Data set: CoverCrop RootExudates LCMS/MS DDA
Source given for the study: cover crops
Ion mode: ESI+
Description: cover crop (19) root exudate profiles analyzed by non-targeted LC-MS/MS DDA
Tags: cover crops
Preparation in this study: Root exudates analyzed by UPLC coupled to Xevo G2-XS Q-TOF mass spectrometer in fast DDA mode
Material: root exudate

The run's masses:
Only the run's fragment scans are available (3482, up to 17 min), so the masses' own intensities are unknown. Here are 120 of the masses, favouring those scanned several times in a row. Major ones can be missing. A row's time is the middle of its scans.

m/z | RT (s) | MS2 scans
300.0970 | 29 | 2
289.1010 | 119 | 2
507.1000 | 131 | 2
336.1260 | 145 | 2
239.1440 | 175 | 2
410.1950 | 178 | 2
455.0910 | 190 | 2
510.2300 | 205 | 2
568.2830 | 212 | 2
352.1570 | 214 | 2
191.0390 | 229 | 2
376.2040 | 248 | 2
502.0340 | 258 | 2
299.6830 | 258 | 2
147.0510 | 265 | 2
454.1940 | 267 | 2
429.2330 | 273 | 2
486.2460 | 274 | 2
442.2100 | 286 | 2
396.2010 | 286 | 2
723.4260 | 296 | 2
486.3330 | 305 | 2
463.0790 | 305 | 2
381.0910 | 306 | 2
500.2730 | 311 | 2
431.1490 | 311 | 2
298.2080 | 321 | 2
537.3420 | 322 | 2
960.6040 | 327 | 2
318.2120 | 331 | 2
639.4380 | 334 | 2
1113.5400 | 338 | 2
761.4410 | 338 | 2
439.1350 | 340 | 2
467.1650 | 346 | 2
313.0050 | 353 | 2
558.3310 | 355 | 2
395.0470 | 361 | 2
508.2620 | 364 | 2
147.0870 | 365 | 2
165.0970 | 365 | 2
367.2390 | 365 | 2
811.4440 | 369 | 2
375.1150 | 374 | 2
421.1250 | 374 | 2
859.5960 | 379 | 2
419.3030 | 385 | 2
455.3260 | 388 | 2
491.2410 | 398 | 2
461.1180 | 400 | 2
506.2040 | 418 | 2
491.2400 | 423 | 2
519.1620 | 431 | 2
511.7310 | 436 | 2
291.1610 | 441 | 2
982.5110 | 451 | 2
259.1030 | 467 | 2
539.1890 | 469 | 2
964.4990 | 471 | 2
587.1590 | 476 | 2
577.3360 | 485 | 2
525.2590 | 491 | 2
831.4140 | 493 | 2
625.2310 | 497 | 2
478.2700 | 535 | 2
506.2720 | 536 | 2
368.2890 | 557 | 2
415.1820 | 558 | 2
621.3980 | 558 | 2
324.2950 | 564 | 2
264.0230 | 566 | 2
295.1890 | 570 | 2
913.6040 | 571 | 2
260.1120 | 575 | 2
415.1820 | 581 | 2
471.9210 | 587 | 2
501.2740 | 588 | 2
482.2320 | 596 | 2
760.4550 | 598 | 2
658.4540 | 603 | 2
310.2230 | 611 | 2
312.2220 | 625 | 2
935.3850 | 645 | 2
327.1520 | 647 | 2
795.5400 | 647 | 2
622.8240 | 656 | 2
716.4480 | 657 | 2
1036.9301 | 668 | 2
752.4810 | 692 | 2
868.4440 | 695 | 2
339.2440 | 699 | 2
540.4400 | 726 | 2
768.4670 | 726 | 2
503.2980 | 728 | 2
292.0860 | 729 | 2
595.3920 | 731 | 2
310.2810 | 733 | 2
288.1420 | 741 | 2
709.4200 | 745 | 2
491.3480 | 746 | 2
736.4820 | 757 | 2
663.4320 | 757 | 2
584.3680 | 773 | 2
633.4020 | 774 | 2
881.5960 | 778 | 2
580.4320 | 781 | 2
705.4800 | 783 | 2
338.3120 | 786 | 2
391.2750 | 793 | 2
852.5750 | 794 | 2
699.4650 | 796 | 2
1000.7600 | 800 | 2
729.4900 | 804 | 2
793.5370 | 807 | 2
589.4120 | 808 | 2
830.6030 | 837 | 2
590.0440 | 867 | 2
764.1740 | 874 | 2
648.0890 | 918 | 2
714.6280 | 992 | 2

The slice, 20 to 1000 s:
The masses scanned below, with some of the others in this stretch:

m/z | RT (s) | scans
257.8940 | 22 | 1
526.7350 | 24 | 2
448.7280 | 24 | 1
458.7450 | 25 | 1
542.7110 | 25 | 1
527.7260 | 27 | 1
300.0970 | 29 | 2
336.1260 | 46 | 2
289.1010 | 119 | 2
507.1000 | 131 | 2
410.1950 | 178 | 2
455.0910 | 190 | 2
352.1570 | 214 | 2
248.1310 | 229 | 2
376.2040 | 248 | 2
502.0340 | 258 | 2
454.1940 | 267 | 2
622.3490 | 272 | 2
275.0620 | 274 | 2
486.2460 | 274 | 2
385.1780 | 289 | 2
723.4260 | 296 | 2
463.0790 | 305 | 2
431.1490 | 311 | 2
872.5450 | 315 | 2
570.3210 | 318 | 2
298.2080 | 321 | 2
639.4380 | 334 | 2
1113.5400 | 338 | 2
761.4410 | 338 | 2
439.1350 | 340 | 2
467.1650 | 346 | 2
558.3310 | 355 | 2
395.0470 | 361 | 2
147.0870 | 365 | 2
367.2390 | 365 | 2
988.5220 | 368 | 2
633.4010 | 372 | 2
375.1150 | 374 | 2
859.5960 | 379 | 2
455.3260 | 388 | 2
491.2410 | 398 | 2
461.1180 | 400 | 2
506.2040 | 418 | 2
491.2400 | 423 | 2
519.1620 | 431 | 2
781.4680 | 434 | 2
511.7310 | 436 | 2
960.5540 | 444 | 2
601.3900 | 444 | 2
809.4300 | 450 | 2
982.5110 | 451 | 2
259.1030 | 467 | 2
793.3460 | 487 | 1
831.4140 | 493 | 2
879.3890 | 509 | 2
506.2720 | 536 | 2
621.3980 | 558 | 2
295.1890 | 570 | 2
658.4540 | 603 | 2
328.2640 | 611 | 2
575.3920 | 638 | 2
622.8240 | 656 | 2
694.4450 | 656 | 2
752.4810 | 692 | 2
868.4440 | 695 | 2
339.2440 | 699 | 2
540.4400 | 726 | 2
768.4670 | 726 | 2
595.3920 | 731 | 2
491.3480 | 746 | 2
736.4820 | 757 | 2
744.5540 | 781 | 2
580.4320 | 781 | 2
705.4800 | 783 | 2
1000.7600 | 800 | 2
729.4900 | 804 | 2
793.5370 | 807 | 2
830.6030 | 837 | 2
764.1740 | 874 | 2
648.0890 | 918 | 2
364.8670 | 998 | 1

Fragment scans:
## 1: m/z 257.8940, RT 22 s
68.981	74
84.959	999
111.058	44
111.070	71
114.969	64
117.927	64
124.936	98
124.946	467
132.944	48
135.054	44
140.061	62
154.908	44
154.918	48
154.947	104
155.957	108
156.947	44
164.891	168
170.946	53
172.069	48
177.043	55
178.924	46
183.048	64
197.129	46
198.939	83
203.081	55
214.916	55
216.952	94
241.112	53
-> Likely inorganic or metal-containing ion. Estimated probability 0.65.

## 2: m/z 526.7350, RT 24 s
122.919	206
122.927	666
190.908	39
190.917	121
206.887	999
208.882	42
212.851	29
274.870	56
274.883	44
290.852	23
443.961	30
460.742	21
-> Likely inorganic or metal-containing ion. Estimated probability 0.80.

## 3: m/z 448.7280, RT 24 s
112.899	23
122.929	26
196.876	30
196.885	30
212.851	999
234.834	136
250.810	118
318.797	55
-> Likely inorganic or metal-containing ion. Estimated probability 0.80.

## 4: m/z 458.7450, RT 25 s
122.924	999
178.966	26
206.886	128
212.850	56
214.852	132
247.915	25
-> Likely inorganic or metal-containing ion. Estimated probability 0.65.

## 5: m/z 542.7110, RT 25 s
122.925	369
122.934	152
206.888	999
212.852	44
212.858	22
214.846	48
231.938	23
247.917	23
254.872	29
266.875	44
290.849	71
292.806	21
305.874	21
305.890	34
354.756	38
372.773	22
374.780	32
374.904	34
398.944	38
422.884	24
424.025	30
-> Likely inorganic or metal-containing ion. Estimated probability 0.65.

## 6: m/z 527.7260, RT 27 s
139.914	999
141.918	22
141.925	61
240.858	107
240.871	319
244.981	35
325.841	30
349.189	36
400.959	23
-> Likely inorganic or metal-containing ion. Estimated probability 0.65.

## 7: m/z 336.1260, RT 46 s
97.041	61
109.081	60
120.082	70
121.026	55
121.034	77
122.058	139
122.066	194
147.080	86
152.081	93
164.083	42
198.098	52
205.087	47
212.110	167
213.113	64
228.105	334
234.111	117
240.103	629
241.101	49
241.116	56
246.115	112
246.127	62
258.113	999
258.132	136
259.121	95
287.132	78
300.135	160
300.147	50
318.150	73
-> Ion formula probably C17H22NO4S+. Estimated probability 0.57.
Assigned peaks: 258.132 C16H20NS+ (loss of CH2O4) | 258.113 C15H16NO3+ (loss of C2H6OS) | 234.111 C13H16NO3+ (loss of C4H6OS) | 228.105 C11H18NO2S+ (loss of C6H4O2) | 212.110 C11H18NOS+ (loss of C6H4O3) | 205.087 C12H13O3+ (loss of C5H9NOS) | 147.080 C10H11O+ (loss of C7H11NO3S) | 120.082 C8H10N+
Possible structures for C17H21NO4S [M+H]+ (probability): Cc1ccc(C(O)=C2C(=O)CCCC2=O)c(C)c1N=S(C)(C)=O (13%) | not listed (87%)

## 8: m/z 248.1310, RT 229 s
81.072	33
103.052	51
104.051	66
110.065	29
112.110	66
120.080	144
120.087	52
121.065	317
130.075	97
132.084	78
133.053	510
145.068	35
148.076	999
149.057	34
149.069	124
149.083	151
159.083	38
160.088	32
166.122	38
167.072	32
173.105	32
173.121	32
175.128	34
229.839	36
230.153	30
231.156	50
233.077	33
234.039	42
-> Ion formula probably C14H18NO3+. Estimated probability 0.56.
Assigned peaks: 148.076 C9H10NO+ (loss of C5H8O2) | 121.065 C8H9O+ (loss of C6H9NO2) | 120.080 C8H10N+ (loss of C6H8O3) | 104.051 C7H6N+ (loss of C7H12O3)

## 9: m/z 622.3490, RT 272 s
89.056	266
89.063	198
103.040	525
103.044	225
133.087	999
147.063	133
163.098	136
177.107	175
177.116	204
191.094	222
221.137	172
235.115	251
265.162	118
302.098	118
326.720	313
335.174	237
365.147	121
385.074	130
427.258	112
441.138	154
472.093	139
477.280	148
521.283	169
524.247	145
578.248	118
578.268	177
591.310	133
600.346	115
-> Ion formula probably C29H52NO13+. A better scan would help confirm this. Estimated probability 0.60.
Assigned peaks: 524.247 C26H38NO10+ | 477.280 C27H41O7+ | 365.147 C15H25O10+ | 302.098 C23H12N+ | 265.162 C12H25O6+ | 235.115 C10H19O6+ | 221.137 C10H21O5+ | 133.087 C6H13O3+ | 103.040 C4H7O3+

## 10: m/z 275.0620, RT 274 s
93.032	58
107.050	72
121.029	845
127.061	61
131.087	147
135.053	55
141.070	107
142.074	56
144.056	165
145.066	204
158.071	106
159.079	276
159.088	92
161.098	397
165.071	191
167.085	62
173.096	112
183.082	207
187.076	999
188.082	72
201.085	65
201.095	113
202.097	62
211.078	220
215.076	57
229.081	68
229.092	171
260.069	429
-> Reads as calcium adduct ion (CaC13H15O4+). Estimated probability 0.58.

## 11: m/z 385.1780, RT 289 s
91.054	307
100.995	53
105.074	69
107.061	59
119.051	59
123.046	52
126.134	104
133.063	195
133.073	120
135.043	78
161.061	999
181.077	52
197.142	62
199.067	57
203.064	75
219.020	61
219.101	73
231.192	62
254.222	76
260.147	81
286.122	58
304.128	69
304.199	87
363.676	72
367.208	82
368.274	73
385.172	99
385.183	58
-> Ion formula probably C21H25N2O5+. Estimated probability 0.57.
Assigned peaks: 385.172 precursor | 286.122 C20H16NO+ | 219.101 C13H15O3+ (loss of C8H10N2O2) | 181.077 C12H9N2+ | 161.061 C10H9O2+ | 135.043 C8H7O2+ | 133.063 C9H9O+ | 119.051 C8H7O+ | 107.061 C6H7N2+ | 91.054 C7H7+

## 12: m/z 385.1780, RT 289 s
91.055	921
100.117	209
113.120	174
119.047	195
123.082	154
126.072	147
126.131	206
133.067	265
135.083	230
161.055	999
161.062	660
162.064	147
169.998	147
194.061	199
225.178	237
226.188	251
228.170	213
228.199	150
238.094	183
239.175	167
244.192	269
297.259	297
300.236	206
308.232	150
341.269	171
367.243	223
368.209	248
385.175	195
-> Ion formula probably C21H25N2O5+.

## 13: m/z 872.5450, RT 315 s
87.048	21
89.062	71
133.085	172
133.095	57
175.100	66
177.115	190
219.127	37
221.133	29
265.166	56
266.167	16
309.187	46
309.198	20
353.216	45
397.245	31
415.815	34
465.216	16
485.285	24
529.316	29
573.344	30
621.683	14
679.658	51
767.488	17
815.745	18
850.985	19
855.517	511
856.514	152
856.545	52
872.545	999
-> Ion formula probably C38H82NO20+. Estimated probability 0.72.
Assigned peaks: 872.545 precursor | 856.514 C37H78NO20+ (loss of CH4) | 855.517 C38H79O20+ (loss of NH3) | 397.245 C18H37O9+ | 353.216 C16H33O8+ | 309.187 C21H25O2+ | 265.166 C12H25O6+ | 221.133 C17H17+ | 133.085 C6H13O3+

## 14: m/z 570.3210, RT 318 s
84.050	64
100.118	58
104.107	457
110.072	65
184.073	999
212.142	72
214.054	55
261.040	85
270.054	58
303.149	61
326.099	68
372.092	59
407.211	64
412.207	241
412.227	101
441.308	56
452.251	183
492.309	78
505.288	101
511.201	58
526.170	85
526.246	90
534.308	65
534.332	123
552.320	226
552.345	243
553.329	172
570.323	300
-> Ion C29H49NO8P+, likely [M+H]+ of C29H48NO8P; structure open. A better scan would help confirm this. Estimated probability 0.84.
Assigned peaks: 570.323 precursor | 505.288 C25H46O8P+ (loss of C4H3N) | 412.227 C21H35NO5P+ (loss of C8H14O3) | 412.207 C17H35NO8P+ (loss of C12H14) | 326.099 C11H21NO8P+ | 184.073 C5H15NO4P+ | 104.107 C5H14NO+

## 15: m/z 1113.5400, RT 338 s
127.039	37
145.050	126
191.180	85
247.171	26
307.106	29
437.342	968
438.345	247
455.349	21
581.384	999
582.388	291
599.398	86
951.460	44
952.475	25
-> Ion formula probably C55H85O23+.

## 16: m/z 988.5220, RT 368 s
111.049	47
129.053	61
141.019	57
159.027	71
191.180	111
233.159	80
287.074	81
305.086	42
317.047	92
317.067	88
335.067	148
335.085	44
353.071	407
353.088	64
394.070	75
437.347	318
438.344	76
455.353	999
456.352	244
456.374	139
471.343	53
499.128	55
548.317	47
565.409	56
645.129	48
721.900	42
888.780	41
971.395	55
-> Ion formula probably C48H78NO20+. Estimated probability 0.62.
Assigned peaks: 565.409 C33H57O7+ | 548.317 C30H46NO8+ | 471.343 C30H47O4+ | 455.353 C30H47O3+ | 438.344 C22H48NO7+ | 437.347 C23H49O7+ | 353.088 C16H17O9+ | 353.071 C12H17O12+ | 317.067 C16H13O7+ | 305.086 C12H17O9+ | 287.074 C12H15O8+ | 191.180 C14H23+ | 159.027 C6H7O5+ | 141.019 C6H5O4+
Possible structures for C48H74O20 [M+NH4]+ (probability): CC1OC(OC2C(OC3C(OC4CCC5(C)C(CCC6(C)C5CC=C5C7CC(C)(C(=O)O)CCC7(C)CCC56C)C4(C)CO)OC(C(=O)O)C(O)C3O)OC(C(=O)O)C(O)C2O)C(O)C(O)C1O (20%) | not listed (80%)

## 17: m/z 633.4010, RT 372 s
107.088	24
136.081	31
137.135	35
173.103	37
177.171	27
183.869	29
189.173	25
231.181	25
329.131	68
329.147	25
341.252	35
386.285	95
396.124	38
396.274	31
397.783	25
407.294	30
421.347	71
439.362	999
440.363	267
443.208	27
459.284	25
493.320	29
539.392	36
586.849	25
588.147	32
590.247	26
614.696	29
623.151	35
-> Ion formula probably C36H57O9+.

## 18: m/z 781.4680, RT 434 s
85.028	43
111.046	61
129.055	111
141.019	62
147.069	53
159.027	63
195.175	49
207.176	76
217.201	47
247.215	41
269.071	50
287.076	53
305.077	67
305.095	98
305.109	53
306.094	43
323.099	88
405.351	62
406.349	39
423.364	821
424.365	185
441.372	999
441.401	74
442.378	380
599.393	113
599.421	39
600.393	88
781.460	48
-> Ion formula probably C42H69O13+. A better scan would help confirm this. Estimated probability 0.65.
Assigned peaks: 599.393 C36H55O7+ (loss of C6H14O6) | 441.372 C30H49O2+ | 423.364 C30H47O+ | 405.351 C30H45+ | 323.099 C12H19O10+ | 305.109 C9H21O11+ | 305.095 C23H13O+ | 287.076 C12H15O8+ | 207.176 C14H23O+ | 195.175 C13H23O+ | 159.027 C6H7O5+ | 141.019 C6H5O4+ | 129.055 C6H9O3+ | 85.028 C4H5O2+

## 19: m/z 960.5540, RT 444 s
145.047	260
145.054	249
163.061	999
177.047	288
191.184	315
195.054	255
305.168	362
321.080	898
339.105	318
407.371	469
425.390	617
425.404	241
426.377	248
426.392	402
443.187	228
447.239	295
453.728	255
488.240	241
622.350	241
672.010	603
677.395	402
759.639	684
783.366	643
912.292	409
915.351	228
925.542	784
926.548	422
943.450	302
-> Ion formula probably C48H82NO18+. Estimated probability 0.80.
Assigned peaks: 447.239 C25H35O7+ | 426.392 C26H52NO3+ | 426.377 C29H48NO+ | 407.371 C30H47+ | 339.105 C16H19O8+ | 321.080 C12H17O10+ | 163.061 C6H11O5+

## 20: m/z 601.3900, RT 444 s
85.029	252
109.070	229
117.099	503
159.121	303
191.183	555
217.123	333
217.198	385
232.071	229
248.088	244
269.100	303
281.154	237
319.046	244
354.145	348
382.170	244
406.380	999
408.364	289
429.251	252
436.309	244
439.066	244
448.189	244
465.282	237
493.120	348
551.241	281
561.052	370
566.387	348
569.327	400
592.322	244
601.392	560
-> Ion formula probably C39H53O5+.

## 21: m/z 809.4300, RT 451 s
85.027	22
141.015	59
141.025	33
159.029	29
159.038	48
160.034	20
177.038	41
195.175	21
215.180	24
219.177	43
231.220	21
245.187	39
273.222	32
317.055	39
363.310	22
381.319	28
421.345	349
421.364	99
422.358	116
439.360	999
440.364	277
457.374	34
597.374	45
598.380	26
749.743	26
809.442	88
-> Tentatively Oleanane -2H, +1O, 1COOH, O-HexA-HexA, CC1(C(=O)O)CCC2(C)CCC3(C)C(=CCC4C5(C)CCC(OC6OC(C(=O)O)C(O)C(O)C6OC6OC(C(=O)O)C(O)C(O)C6O)C(C)(C)C5CCC43C)C2C1 or a related isomer (C42H64O15, [M+H]+). Estimated probability 0.55.
Assigned peaks: 597.374 C36H53O7+ | 439.360 C30H47O2+ | 421.364 C27H49O3+ | 421.345 C30H45O+ | 177.038 C6H9O6+

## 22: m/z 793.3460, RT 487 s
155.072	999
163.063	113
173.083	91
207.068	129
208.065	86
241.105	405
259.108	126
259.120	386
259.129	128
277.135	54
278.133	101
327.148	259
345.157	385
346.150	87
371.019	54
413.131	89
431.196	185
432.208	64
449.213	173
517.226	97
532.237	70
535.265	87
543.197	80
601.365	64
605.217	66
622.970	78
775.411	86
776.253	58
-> Ion formula probably C36H57O19+. This ion alone may not settle the call. Estimated probability 0.88.
Assigned peaks: 543.197 C21H35O16+ | 517.226 C24H37O12+ | 449.213 C24H33O8+ | 345.157 C16H25O8+ | 241.105 C12H17O5+ | 155.072 C8H11O3+

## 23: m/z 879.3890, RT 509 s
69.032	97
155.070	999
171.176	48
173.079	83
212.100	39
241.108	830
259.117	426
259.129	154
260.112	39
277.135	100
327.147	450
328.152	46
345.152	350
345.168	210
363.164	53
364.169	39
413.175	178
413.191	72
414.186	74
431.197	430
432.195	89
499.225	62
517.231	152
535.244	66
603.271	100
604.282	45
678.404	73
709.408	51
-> Tentatively CC(O)CC(=O)OC(C)CC(=O)OC(C)CC(=O)OC(C)CC(=O)OC(C)CC(=O)OC(C)CC(=O)OC(C)CC(=O)OC(C)CC(=O)OC(C)CC(=O)OC(C)CC(=O)O (C40H62O21, [M+H]+). Estimated probability 0.57.
Assigned peaks: 517.231 C24H37O12+ | 431.197 C31H27O2+ | 413.191 C31H25O+ | 413.175 C27H25O4+ | 363.164 C16H27O9+ | 345.168 C20H25O5+ | 259.117 C12H19O6+ | 241.108 C12H17O5+ | 171.176 C11H23O+ | 155.070 C8H11O3+ | 69.032 C4H5O+
Possible structures for C40H62O21 [M+H]+ (probability): CC(O)CC(=O)OC(C)CC(=O)OC(C)CC(=O)OC(C)CC(=O)OC(C)CC(=O)OC(C)CC(=O)OC(C)CC(=O)OC(C)CC(=O)OC(C)CC(=O)OC(C)CC(=O)O (57%) | not listed (43%)

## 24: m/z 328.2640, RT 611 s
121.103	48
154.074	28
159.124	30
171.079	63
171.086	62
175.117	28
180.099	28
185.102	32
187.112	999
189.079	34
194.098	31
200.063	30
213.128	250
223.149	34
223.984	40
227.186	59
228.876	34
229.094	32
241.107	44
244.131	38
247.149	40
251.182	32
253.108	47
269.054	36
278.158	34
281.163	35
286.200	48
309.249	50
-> Ion formula probably C22H34NO+. Estimated probability 0.59.
Assigned peaks: 213.128 C15H17O+ (loss of C7H17N) | 187.112 C13H15O+ (loss of C9H19N) | 121.103 C9H13+

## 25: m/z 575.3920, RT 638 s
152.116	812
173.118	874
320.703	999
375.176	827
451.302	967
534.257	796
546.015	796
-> Ion formula probably C32H56NaO7+. This ion alone may not settle the call. Estimated probability 0.73.
Assigned peaks: 375.176 C19H28NaO6+ | 173.118 C9H17O3+

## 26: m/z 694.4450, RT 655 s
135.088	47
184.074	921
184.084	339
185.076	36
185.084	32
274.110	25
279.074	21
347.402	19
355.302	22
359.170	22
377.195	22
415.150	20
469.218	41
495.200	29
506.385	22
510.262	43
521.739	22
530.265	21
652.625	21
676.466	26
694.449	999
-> A weak lead: PC 30:6, C38H64NO8P, [M+H]+. Estimated probability 0.58.
Assigned peaks: 694.449 precursor | 510.262 C26H41NO7P+ (loss of C12H24O)

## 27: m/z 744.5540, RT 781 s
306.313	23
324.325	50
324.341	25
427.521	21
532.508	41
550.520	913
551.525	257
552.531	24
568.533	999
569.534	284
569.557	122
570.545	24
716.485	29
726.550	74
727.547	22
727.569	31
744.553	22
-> Ion C41H78NO10+, likely [M+H]+ of C41H77NO10; structure open. Estimated probability 0.88.
Assigned peaks: 726.550 C41H76NO9+ (loss of H2O) | 568.533 C35H70NO4+ (loss of C6H8O6) | 550.520 C35H68NO3+ (loss of C6H10O7) | 532.508 C35H66NO2+ | 324.325 C21H42NO+

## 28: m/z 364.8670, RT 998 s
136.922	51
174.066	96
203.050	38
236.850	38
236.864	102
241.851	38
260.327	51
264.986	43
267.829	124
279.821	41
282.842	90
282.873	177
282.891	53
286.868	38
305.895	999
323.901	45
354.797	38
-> Likely inorganic or metal-containing ion. Estimated probability 0.65.

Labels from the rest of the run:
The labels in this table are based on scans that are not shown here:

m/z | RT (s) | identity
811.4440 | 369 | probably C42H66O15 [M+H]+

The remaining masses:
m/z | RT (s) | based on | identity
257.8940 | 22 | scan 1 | probably an inorganic or metal-containing ion
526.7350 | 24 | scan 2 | probably an inorganic or metal-containing ion
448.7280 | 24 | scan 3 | probably an inorganic or metal-containing ion
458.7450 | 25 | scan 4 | probably an inorganic or metal-containing ion
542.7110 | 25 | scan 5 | probably an inorganic or metal-containing ion
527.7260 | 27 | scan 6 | probably an inorganic or metal-containing ion
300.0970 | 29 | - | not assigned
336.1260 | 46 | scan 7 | tentatively C17H22NO4S+
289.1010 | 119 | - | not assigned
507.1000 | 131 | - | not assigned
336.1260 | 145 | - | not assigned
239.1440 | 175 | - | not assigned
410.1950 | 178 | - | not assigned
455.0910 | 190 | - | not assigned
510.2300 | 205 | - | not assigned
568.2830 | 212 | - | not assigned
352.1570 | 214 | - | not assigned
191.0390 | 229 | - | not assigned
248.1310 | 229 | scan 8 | tentatively C14H18NO3+
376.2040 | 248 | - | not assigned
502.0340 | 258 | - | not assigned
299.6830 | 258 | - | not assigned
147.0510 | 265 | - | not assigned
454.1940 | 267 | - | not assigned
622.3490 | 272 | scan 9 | tentatively C29H52NO13+
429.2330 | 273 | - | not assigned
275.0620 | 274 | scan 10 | probably a calcium adduct ion
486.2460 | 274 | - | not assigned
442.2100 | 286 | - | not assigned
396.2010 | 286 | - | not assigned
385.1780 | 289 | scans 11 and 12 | tentatively C21H25N2O5+
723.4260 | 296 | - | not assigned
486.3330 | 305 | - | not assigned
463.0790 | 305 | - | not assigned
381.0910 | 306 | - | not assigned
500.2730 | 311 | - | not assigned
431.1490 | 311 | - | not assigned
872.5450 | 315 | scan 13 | tentatively C38H82NO20+
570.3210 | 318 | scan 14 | probably C29H48NO8P [M+H]+
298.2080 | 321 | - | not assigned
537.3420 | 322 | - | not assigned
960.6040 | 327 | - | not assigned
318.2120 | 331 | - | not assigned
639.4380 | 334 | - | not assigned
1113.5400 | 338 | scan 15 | tentatively C55H85O23+
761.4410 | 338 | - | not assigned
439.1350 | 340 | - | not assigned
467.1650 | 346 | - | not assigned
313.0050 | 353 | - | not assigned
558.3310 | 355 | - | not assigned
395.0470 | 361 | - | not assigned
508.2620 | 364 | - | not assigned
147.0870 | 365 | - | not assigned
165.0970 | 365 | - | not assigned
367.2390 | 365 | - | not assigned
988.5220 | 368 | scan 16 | tentatively C48H78NO20+
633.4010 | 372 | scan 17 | tentatively C36H57O9+
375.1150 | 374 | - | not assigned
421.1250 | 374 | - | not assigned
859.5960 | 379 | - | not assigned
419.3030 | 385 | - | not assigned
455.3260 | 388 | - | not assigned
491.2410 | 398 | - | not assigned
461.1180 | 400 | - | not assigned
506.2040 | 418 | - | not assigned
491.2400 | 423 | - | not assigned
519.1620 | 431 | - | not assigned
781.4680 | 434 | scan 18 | tentatively C42H69O13+
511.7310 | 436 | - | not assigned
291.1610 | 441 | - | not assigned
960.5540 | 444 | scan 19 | tentatively C48H82NO18+
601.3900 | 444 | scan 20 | tentatively C39H53O5+
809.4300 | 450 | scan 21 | tentatively Oleanane -2H, +1O, 1COOH, O-HexA-HexA or an isomer, C42H64O15 [M+H]+
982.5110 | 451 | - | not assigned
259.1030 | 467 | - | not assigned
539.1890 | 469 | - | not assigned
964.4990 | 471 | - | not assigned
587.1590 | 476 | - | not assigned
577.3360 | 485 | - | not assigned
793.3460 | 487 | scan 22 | tentatively C36H57O19+
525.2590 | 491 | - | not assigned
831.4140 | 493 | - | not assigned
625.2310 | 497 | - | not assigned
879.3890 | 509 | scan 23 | tentatively CC(O)CC(=O)OC(C)CC(=O)OC(C)CC(=O)OC(C)CC(=O)OC(C)CC(=O)OC(C)CC(=O)OC(C)CC(=O)OC(C)CC(=O)OC(C)CC(=O)OC(C)CC(=O)O, C40H62O21 [M+H]+
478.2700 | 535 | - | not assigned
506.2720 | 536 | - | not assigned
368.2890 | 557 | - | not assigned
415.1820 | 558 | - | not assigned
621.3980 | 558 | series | probably an ethoxylated polymer, one of a series with steps of C2H4O
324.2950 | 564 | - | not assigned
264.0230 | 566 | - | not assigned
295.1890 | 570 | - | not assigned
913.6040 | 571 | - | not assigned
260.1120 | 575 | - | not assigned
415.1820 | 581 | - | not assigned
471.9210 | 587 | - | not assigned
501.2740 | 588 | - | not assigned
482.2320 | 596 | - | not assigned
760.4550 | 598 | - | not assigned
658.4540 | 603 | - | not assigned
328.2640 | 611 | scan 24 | tentatively C22H34NO+
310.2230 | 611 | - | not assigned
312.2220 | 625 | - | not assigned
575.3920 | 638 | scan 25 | tentatively C32H56NaO7+
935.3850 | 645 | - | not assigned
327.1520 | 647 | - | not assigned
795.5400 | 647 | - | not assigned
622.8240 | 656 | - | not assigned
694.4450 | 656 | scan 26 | tentatively PC 30:6, C38H64NO8P [M+H]+
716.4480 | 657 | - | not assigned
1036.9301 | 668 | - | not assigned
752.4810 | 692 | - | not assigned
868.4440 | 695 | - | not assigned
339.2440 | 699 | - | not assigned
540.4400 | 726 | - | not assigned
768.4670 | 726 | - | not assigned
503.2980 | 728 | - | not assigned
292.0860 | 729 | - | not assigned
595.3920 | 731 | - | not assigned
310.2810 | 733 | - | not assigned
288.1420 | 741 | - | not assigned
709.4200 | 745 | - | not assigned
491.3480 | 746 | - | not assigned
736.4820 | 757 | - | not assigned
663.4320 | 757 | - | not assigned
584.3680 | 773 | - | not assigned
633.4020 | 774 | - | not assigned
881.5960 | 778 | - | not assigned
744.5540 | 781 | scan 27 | probably C41H77NO10 [M+H]+
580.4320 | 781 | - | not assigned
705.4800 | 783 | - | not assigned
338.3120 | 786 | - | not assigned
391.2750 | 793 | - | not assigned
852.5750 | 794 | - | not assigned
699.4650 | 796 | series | probably an ethoxylated polymer, one of a series with steps of C2H4O
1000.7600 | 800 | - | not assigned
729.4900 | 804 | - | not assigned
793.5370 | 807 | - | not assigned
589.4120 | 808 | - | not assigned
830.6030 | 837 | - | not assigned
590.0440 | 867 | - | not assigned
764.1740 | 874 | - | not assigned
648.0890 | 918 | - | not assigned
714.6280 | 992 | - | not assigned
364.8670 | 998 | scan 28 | probably an inorganic or metal-containing ion